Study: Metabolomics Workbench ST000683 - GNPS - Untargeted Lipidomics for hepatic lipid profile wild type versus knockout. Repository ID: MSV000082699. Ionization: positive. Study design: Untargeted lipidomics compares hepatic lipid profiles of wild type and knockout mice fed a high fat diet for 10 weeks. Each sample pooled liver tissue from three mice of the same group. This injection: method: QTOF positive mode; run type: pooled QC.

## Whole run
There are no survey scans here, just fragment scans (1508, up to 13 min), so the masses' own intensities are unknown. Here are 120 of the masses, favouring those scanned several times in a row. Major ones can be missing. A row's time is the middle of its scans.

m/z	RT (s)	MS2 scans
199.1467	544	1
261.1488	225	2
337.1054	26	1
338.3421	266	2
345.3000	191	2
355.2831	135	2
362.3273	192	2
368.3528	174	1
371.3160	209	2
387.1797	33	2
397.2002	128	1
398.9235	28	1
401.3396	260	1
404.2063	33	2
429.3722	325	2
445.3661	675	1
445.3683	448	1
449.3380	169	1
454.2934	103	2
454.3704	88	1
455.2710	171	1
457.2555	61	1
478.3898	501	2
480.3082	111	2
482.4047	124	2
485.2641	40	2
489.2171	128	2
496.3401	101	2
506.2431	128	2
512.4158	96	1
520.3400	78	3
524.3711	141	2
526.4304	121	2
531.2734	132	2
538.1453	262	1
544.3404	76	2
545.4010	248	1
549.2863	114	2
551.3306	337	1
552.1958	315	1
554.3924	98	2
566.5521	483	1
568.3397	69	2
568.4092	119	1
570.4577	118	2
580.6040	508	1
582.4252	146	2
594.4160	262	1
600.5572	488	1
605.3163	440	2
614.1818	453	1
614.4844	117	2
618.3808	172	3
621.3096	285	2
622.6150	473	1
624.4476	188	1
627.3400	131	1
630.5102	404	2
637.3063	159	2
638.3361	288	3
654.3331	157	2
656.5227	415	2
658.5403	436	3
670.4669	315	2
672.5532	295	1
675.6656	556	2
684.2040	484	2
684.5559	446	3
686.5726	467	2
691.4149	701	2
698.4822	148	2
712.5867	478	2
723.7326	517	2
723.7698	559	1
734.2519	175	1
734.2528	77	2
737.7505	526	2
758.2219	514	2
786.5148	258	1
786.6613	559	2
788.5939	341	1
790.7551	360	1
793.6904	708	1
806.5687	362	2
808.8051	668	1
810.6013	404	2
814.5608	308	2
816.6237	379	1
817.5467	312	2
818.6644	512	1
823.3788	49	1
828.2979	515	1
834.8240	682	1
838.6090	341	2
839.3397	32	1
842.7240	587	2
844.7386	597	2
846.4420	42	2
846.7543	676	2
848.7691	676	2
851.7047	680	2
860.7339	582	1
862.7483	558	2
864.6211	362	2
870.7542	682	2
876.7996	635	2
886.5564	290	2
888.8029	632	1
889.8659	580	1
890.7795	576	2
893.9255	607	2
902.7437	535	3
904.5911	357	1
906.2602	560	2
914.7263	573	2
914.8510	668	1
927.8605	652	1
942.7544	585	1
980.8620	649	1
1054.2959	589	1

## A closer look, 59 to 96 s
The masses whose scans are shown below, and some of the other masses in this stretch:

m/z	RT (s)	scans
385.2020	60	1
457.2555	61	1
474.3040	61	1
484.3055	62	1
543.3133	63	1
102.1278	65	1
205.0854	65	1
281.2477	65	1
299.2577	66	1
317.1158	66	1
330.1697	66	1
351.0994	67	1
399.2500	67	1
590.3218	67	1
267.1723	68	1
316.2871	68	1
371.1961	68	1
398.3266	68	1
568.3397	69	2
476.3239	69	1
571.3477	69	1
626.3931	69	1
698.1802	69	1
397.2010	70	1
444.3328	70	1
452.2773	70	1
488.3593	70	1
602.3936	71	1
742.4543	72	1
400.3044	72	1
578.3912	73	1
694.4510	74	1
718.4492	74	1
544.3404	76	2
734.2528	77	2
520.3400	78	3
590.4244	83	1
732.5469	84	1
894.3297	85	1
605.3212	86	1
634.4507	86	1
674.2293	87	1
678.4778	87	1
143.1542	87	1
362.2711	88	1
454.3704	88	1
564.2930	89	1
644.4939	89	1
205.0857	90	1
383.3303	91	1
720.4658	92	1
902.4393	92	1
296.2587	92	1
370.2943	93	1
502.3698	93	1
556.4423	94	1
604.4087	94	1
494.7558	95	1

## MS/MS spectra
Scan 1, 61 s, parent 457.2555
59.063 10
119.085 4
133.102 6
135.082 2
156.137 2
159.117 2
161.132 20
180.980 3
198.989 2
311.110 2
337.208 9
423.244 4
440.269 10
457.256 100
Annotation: Best ion formula, uncertain: C27H37O6+. May be an in-source fragment.

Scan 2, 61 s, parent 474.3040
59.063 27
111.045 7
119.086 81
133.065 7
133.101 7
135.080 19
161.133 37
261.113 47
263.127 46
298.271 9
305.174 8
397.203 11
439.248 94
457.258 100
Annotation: Low-mass fragments fit 161.133 C12H17+, 133.101 C10H13+, 119.086 C9H11+, 111.045 C6H7O2+. No confident formula. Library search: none.

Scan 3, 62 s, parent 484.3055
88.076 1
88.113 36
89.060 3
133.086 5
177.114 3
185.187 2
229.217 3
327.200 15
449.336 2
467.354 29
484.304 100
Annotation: Low-mass fragments fit 89.060 C4H9O2+, 88.113 C5H14N+. No confident formula. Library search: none.

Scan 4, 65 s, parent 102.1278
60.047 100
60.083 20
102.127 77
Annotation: Best ion formula, uncertain: C6H16N+.

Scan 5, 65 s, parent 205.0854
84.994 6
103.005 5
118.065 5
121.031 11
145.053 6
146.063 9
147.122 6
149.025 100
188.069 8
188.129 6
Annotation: The ion is C12H13O3+. This scan alone may not settle the call.

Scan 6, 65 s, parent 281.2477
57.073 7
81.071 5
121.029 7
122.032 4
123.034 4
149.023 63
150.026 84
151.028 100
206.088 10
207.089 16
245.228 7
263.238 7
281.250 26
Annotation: Best ion formula, uncertain: C18H33O2+. This ion alone may not settle the call. Some main peaks are unassigned, so the spectrum may be mixed.

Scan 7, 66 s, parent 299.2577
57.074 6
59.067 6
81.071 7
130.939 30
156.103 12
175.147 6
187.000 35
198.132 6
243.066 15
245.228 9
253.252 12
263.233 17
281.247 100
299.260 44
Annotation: Ion C18H35O3+, likely [M+H]+ of C18H34O3; structure open. This scan alone may not settle the call. Estimated probability 0.71.
Ranked candidates for C18H34O3 [M+H]+:
- 10-Oxooctadecanoic acid, CCCCCCCCC(=O)CCCCCCCCC(=O)O, p=0.10
- 12-Oxooctadecanoic acid, CCCCCCC(=O)CCCCCCCCCCC(=O)O, p=0.06
- 4-Oxooctadecanoic acid, CCCCCCCCCCCCCCC(=O)CCC(=O)O, p=0.03
- something else, p=0.81
Peak formulas, by exact mass:
- 81.071 C6H9+
- 245.228 C18H29+ (loss of 3 H2O)
- 253.252 C17H33O+ (loss of CH2O2)
- 281.247 C18H33O2+ (loss of H2O)
- 299.260 C18H35O3+ (precursor)

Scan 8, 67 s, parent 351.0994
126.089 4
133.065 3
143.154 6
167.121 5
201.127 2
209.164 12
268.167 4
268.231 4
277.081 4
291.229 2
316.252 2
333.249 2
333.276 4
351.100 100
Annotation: Low-mass fragments fit 143.154 C8H19N2+. No confident formula. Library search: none.

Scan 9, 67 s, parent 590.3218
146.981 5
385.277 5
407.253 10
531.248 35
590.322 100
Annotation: A weak lead: LPC 22:6, C30H50NO7P, [M+Na]+. Estimated probability 0.64.
Peak formulas, by exact mass:
- 146.981 C2H5NaO4P+
- 531.248 C27H41NaO7P+ (loss of C3H9N)
- 590.322 C30H50NNaO7P+ (precursor)

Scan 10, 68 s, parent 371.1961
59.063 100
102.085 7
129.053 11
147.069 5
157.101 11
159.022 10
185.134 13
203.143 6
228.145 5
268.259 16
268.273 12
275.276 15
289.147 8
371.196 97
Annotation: The ion is C21H27N2O4+. This ion alone may not settle the call.

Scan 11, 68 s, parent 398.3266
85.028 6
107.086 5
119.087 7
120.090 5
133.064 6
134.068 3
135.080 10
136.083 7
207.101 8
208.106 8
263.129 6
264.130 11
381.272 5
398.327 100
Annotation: Best ion formula, uncertain: C23H44NO4+.

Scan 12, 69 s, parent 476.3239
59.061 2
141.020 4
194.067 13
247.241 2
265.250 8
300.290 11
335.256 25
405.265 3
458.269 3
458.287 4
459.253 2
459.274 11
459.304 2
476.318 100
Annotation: Mass differences fit C6H8O6 to 300.290. Low-mass fragments fit 59.061 C2H7N2+. No confident formula. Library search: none.

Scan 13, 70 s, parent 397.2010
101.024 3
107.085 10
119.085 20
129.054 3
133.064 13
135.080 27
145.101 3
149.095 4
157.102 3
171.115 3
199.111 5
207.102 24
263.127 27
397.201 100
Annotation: Best ion formula, uncertain: C24H29O5+. Estimated probability 0.58.
Ranked candidates for C24H30O6 [M+H-H2O]+:
- Dimethyldibenzylidene sorbitol, Cc1ccc(C2OC3COC(c4ccc(C)c(C)c4)OC3C(C(O)CO)O2)cc1C, p=0.10
- Cc1cc(C)cc(C2OC3COC(c4cc(C)cc(C)c4)OC3C(C(O)CO)O2)c1, p=0.03
- something else, p=0.87
Peak formulas, by exact mass:
- 101.024 C4H5O3+
- 107.085 C8H11+
- 119.085 C9H11+
- 129.054 C6H9O3+
- 133.064 C9H9O+
- 135.080 C9H11O+
- 145.101 C11H13+
- 149.095 C10H13O+
- 157.102 C12H13+
- 199.111 C14H15O+ (loss of C10H14O4)
- 207.102 C12H15O3+ (loss of C12H14O2)
- 263.127 C15H19O4+ (loss of C9H10O)
- 397.201 C24H29O5+ (precursor)

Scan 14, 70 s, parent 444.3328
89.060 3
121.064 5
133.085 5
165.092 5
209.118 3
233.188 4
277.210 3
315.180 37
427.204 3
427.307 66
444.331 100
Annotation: Likely CC(C)(C)CC(C)(C)c1ccc(OCCOCCOCCOCCOCCO)cc1 (C24H42O6, [M+NH4]+). Estimated probability 0.77. Class: Benzene and substituted derivatives.
Ranked candidates for C24H42O6 [M+NH4]+:
- CC(C)(C)CC(C)(C)c1ccc(OCCOCCOCCOCCOCCO)cc1, p=0.77
- something else, p=0.23
Peak formulas, by exact mass:
- 121.064 C8H9O+
- 165.092 C10H13O2+
- 209.118 C12H17O3+
- 315.180 C16H27O6+ (piece *c1ccc(OCCOCCOCCOCCOCCO)cc1)
- 427.307 C24H43O6+ (loss of NH3)
- 444.331 C24H46NO6+ (precursor)

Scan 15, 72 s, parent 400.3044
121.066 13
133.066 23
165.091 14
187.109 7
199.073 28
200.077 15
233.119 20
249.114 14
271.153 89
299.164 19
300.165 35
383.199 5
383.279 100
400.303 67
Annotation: Tentatively Triton X-45(n=4), CC(C)(C)CC(C)(C)c1ccc(OCCOCCOCCOCCO)cc1 (C22H38O5, [M+NH4]+). Estimated probability 0.59.
Ranked candidates for C22H38O5 [M+NH4]+:
- Triton X-45(n=4), CC(C)(C)CC(C)(C)c1ccc(OCCOCCOCCOCCO)cc1, p=0.59
- something else, p=0.41
Peak formulas, by exact mass:
- 121.066 C8H9O+
- 133.066 C9H9O+
- 165.091 C10H13O2+
- 271.153 C14H23O5+ (loss of C8H19N)
- 383.279 C22H39O5+ (loss of NH3)
- 400.303 C22H42NO5+ (precursor)

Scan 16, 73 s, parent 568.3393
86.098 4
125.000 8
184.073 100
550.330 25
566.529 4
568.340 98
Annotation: Elutes with scan 9, and the two masses fit one molecule, C30H50NO7P, as [M+Na]+ there and [M+H]+ here. [M+H]+ of LPC 22:6, C30H50NO7P; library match, given at the level the spectrum supports.
Peak formulas, by exact mass:
- 125.000 C2H6O4P+
- 184.073 C5H15NO4P+
- 568.340 C30H51NO7P+ (precursor)

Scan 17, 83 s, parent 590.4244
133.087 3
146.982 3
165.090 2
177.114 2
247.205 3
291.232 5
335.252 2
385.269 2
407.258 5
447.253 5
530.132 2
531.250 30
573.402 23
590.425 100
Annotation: The ion is C31H60NO9+. This scan alone may not settle the call.

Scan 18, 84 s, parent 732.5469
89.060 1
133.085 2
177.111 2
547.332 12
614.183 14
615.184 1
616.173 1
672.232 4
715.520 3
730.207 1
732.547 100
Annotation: Mass differences fit NH3 to 715.520. Low-mass fragments fit 89.060 C4H9O2+. No confident formula. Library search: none.

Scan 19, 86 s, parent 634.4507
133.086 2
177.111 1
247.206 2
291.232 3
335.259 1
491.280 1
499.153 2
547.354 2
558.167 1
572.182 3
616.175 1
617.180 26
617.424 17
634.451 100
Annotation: The ion is C33H64NO10+.

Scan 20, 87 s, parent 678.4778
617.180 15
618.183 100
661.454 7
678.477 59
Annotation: Best ion formula, uncertain: C35H68NO11+. Some main peaks are unassigned, so the spectrum may be mixed.

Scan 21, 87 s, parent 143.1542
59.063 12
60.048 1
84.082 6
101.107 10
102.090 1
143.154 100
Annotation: Ion C8H19N2+, likely [M+H]+ of C8H18N2; structure open.

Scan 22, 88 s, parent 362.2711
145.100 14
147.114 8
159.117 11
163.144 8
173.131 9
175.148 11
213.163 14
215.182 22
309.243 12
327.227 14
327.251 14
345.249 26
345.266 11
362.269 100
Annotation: The ion is C22H36NO3+. This scan alone may not settle the call.

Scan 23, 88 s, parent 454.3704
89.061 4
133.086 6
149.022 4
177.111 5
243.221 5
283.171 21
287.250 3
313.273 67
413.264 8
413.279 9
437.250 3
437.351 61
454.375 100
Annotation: Best ion formula, uncertain: C23H52NO7+. This scan alone may not settle the call.

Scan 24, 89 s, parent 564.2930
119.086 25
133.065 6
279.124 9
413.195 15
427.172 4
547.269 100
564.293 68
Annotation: Best ion formula, uncertain: C33H42NO7+. Estimated probability 0.57.
Peak formulas, by exact mass:
- 119.086 C9H11+
- 133.065 C9H9O+
- 279.124 C15H19O5+
- 413.195 C24H29O6+ (loss of C9H13NO)
- 547.269 C33H39O7+ (loss of NH3)
- 564.293 C33H42NO7+ (precursor)

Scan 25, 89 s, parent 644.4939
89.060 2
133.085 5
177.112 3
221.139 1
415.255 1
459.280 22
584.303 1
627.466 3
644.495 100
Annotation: [M+NH4]+ of C32H66O11; a weak lead is CCCCCCCCCCCCOCCOCCOCCOCCOCCOCCOCCOCCOCCOCCO or something close to it. Estimated probability 0.51. Class: Organooxygen compounds.
Ranked candidates for C32H66O11 [M+NH4]+:
- CCCCCCCCCCCCOCCOCCOCCOCCOCCOCCOCCOCCOCCOCCO, p=0.35
- CCCCCCCCCCC(C)OCCOCCOCCOCCOCCOCCOCCOCCOCCOCCO (in silico), p=0.03
- something else, p=0.62
Peak formulas, by exact mass:
- 89.060 C4H9O2+
- 133.085 C6H13O3+
- 177.112 C8H17O4+
- 221.139 C10H21O5+
- 415.255 C18H39O10+
- 459.280 C20H43O11+ (loss of C12H27N)
- 627.466 C32H67O11+ (loss of NH3)
- 644.495 C32H70NO11+ (precursor)

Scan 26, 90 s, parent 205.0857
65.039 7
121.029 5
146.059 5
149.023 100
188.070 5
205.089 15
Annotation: Tentatively Monobutyl phthalate, CCCCOC(=O)c1ccccc1C(=O)O (C12H14O4, [M+H-H2O]+). Estimated probability 0.67. Class: Benzene and substituted derivatives. This scan alone may not settle the call.
Ranked candidates for C12H14O4 [M+H-H2O]+:
- Monobutyl phthalate, CCCCOC(=O)c1ccccc1C(=O)O, p=0.67
- something else, p=0.33
Peak formulas, by exact mass:
- 65.039 C5H5+ (loss of C7H8O3)
- 121.029 C7H5O2+ (loss of C5H8O)
- 149.023 C8H5O3+ (loss of C4H8)

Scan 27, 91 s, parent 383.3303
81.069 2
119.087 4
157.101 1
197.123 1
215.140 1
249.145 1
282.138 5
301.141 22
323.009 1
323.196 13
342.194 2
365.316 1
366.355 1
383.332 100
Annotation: Best ion formula, uncertain: C27H43O+. This spectrum alone may not be enough to confirm it.

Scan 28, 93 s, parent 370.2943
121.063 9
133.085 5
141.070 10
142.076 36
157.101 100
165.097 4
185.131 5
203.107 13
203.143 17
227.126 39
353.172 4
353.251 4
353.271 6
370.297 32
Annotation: Best ion formula, uncertain: C21H40NO4+. This spectrum alone may not be enough to confirm it. Estimated probability 0.54.
Peak formulas, by exact mass:
- 141.070 C11H9+
- 157.101 C12H13+
- 203.107 C13H15O2+
- 203.143 C14H19O+
- 353.271 C21H37O4+ (loss of NH3)
- 370.297 C21H40NO4+ (precursor)

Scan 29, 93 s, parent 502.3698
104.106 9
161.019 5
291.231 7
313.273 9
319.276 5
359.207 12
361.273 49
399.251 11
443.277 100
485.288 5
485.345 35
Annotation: Mass differences fit NH3 to 485.345. Low-mass fragments fit 104.106 C5H14NO+. No confident formula. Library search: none.

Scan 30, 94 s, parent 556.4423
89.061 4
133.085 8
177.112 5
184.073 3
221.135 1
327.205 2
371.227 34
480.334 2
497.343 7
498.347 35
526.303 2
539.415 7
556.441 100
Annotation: The ion is C28H62NO9+. Estimated probability 0.99.
Peak formulas, by exact mass:
- 89.061 C4H9O2+
- 133.085 C6H13O3+
- 177.112 C8H17O4+
- 371.227 C16H35O9+ (loss of C12H27N)
- 539.415 C28H59O9+ (loss of NH3)
- 556.441 C28H62NO9+ (precursor)

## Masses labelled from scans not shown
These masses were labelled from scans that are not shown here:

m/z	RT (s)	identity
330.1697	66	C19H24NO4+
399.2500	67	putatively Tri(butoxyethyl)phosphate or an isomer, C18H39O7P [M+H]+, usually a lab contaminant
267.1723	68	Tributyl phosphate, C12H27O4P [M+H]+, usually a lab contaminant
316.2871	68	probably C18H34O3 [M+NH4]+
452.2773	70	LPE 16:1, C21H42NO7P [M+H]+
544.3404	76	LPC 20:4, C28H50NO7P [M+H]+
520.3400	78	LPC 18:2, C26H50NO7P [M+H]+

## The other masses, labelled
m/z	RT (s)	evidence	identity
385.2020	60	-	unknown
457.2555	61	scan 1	tentatively C27H37O6+
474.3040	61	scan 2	unknown
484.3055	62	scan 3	unknown
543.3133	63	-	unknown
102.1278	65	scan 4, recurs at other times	tentatively C6H16N+ (perhaps background, or a peak's tail)
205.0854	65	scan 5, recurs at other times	probably C12H13O3+ (perhaps background, or a peak's tail)
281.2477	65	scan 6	tentatively C18H33O2+ (the spectrum may be mixed)
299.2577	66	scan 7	probably C18H34O3 [M+H]+
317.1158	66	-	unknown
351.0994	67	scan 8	unknown
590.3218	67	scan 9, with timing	probably [M+Na]+ of the molecule that gives 568.3397 (putatively LPC 22:6)
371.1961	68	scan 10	probably C21H27N2O4+
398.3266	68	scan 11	tentatively C23H44NO4+
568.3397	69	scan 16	putatively LPC 22:6, C30H50NO7P [M+H]+
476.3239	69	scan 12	unknown
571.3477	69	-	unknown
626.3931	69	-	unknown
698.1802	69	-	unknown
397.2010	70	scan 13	tentatively C24H29O5+
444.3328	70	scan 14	likely CC(C)(C)CC(C)(C)c1ccc(OCCOCCOCCOCCOCCO)cc1, C24H42O6 [M+NH4]+, usually a lab contaminant
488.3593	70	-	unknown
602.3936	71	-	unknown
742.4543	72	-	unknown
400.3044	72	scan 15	tentatively Triton X-45(n=4), C22H38O5 [M+NH4]+, usually a lab contaminant
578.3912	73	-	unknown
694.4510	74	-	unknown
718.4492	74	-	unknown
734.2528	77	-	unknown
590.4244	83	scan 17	probably C31H60NO9+
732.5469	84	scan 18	unknown
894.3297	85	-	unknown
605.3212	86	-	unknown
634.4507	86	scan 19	probably C33H64NO10+
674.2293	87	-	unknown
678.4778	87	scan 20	tentatively C35H68NO11+ (the spectrum may be mixed)
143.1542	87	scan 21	probably C8H18N2 [M+H]+
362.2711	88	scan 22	probably C22H36NO3+
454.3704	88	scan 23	tentatively C23H52NO7+
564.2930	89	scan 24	tentatively C33H42NO7+
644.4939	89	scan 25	tentatively CCCCCCCCCCCCOCCOCCOCCOCCOCCOCCOCCOCCOCCOCCO or an isomer, C32H66O11 [M+NH4]+, usually a lab contaminant
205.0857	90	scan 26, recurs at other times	tentatively Monobutyl phthalate, C12H14O4 [M+H-H2O]+, usually a lab contaminant (perhaps background, or a peak's tail)
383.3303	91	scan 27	tentatively C27H43O+
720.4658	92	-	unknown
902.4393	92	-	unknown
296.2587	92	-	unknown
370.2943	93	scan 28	tentatively C21H40NO4+
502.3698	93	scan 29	unknown
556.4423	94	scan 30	C28H62NO9+, in a PEG-type series, so probably a contaminant
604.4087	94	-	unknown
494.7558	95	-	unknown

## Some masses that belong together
- At 69 s, 2 masses probably come from one molecule, putatively LPC 22:6 (C30H50NO7P): 568.3397 [M+H]+ and 590.3218 [M+Na]+.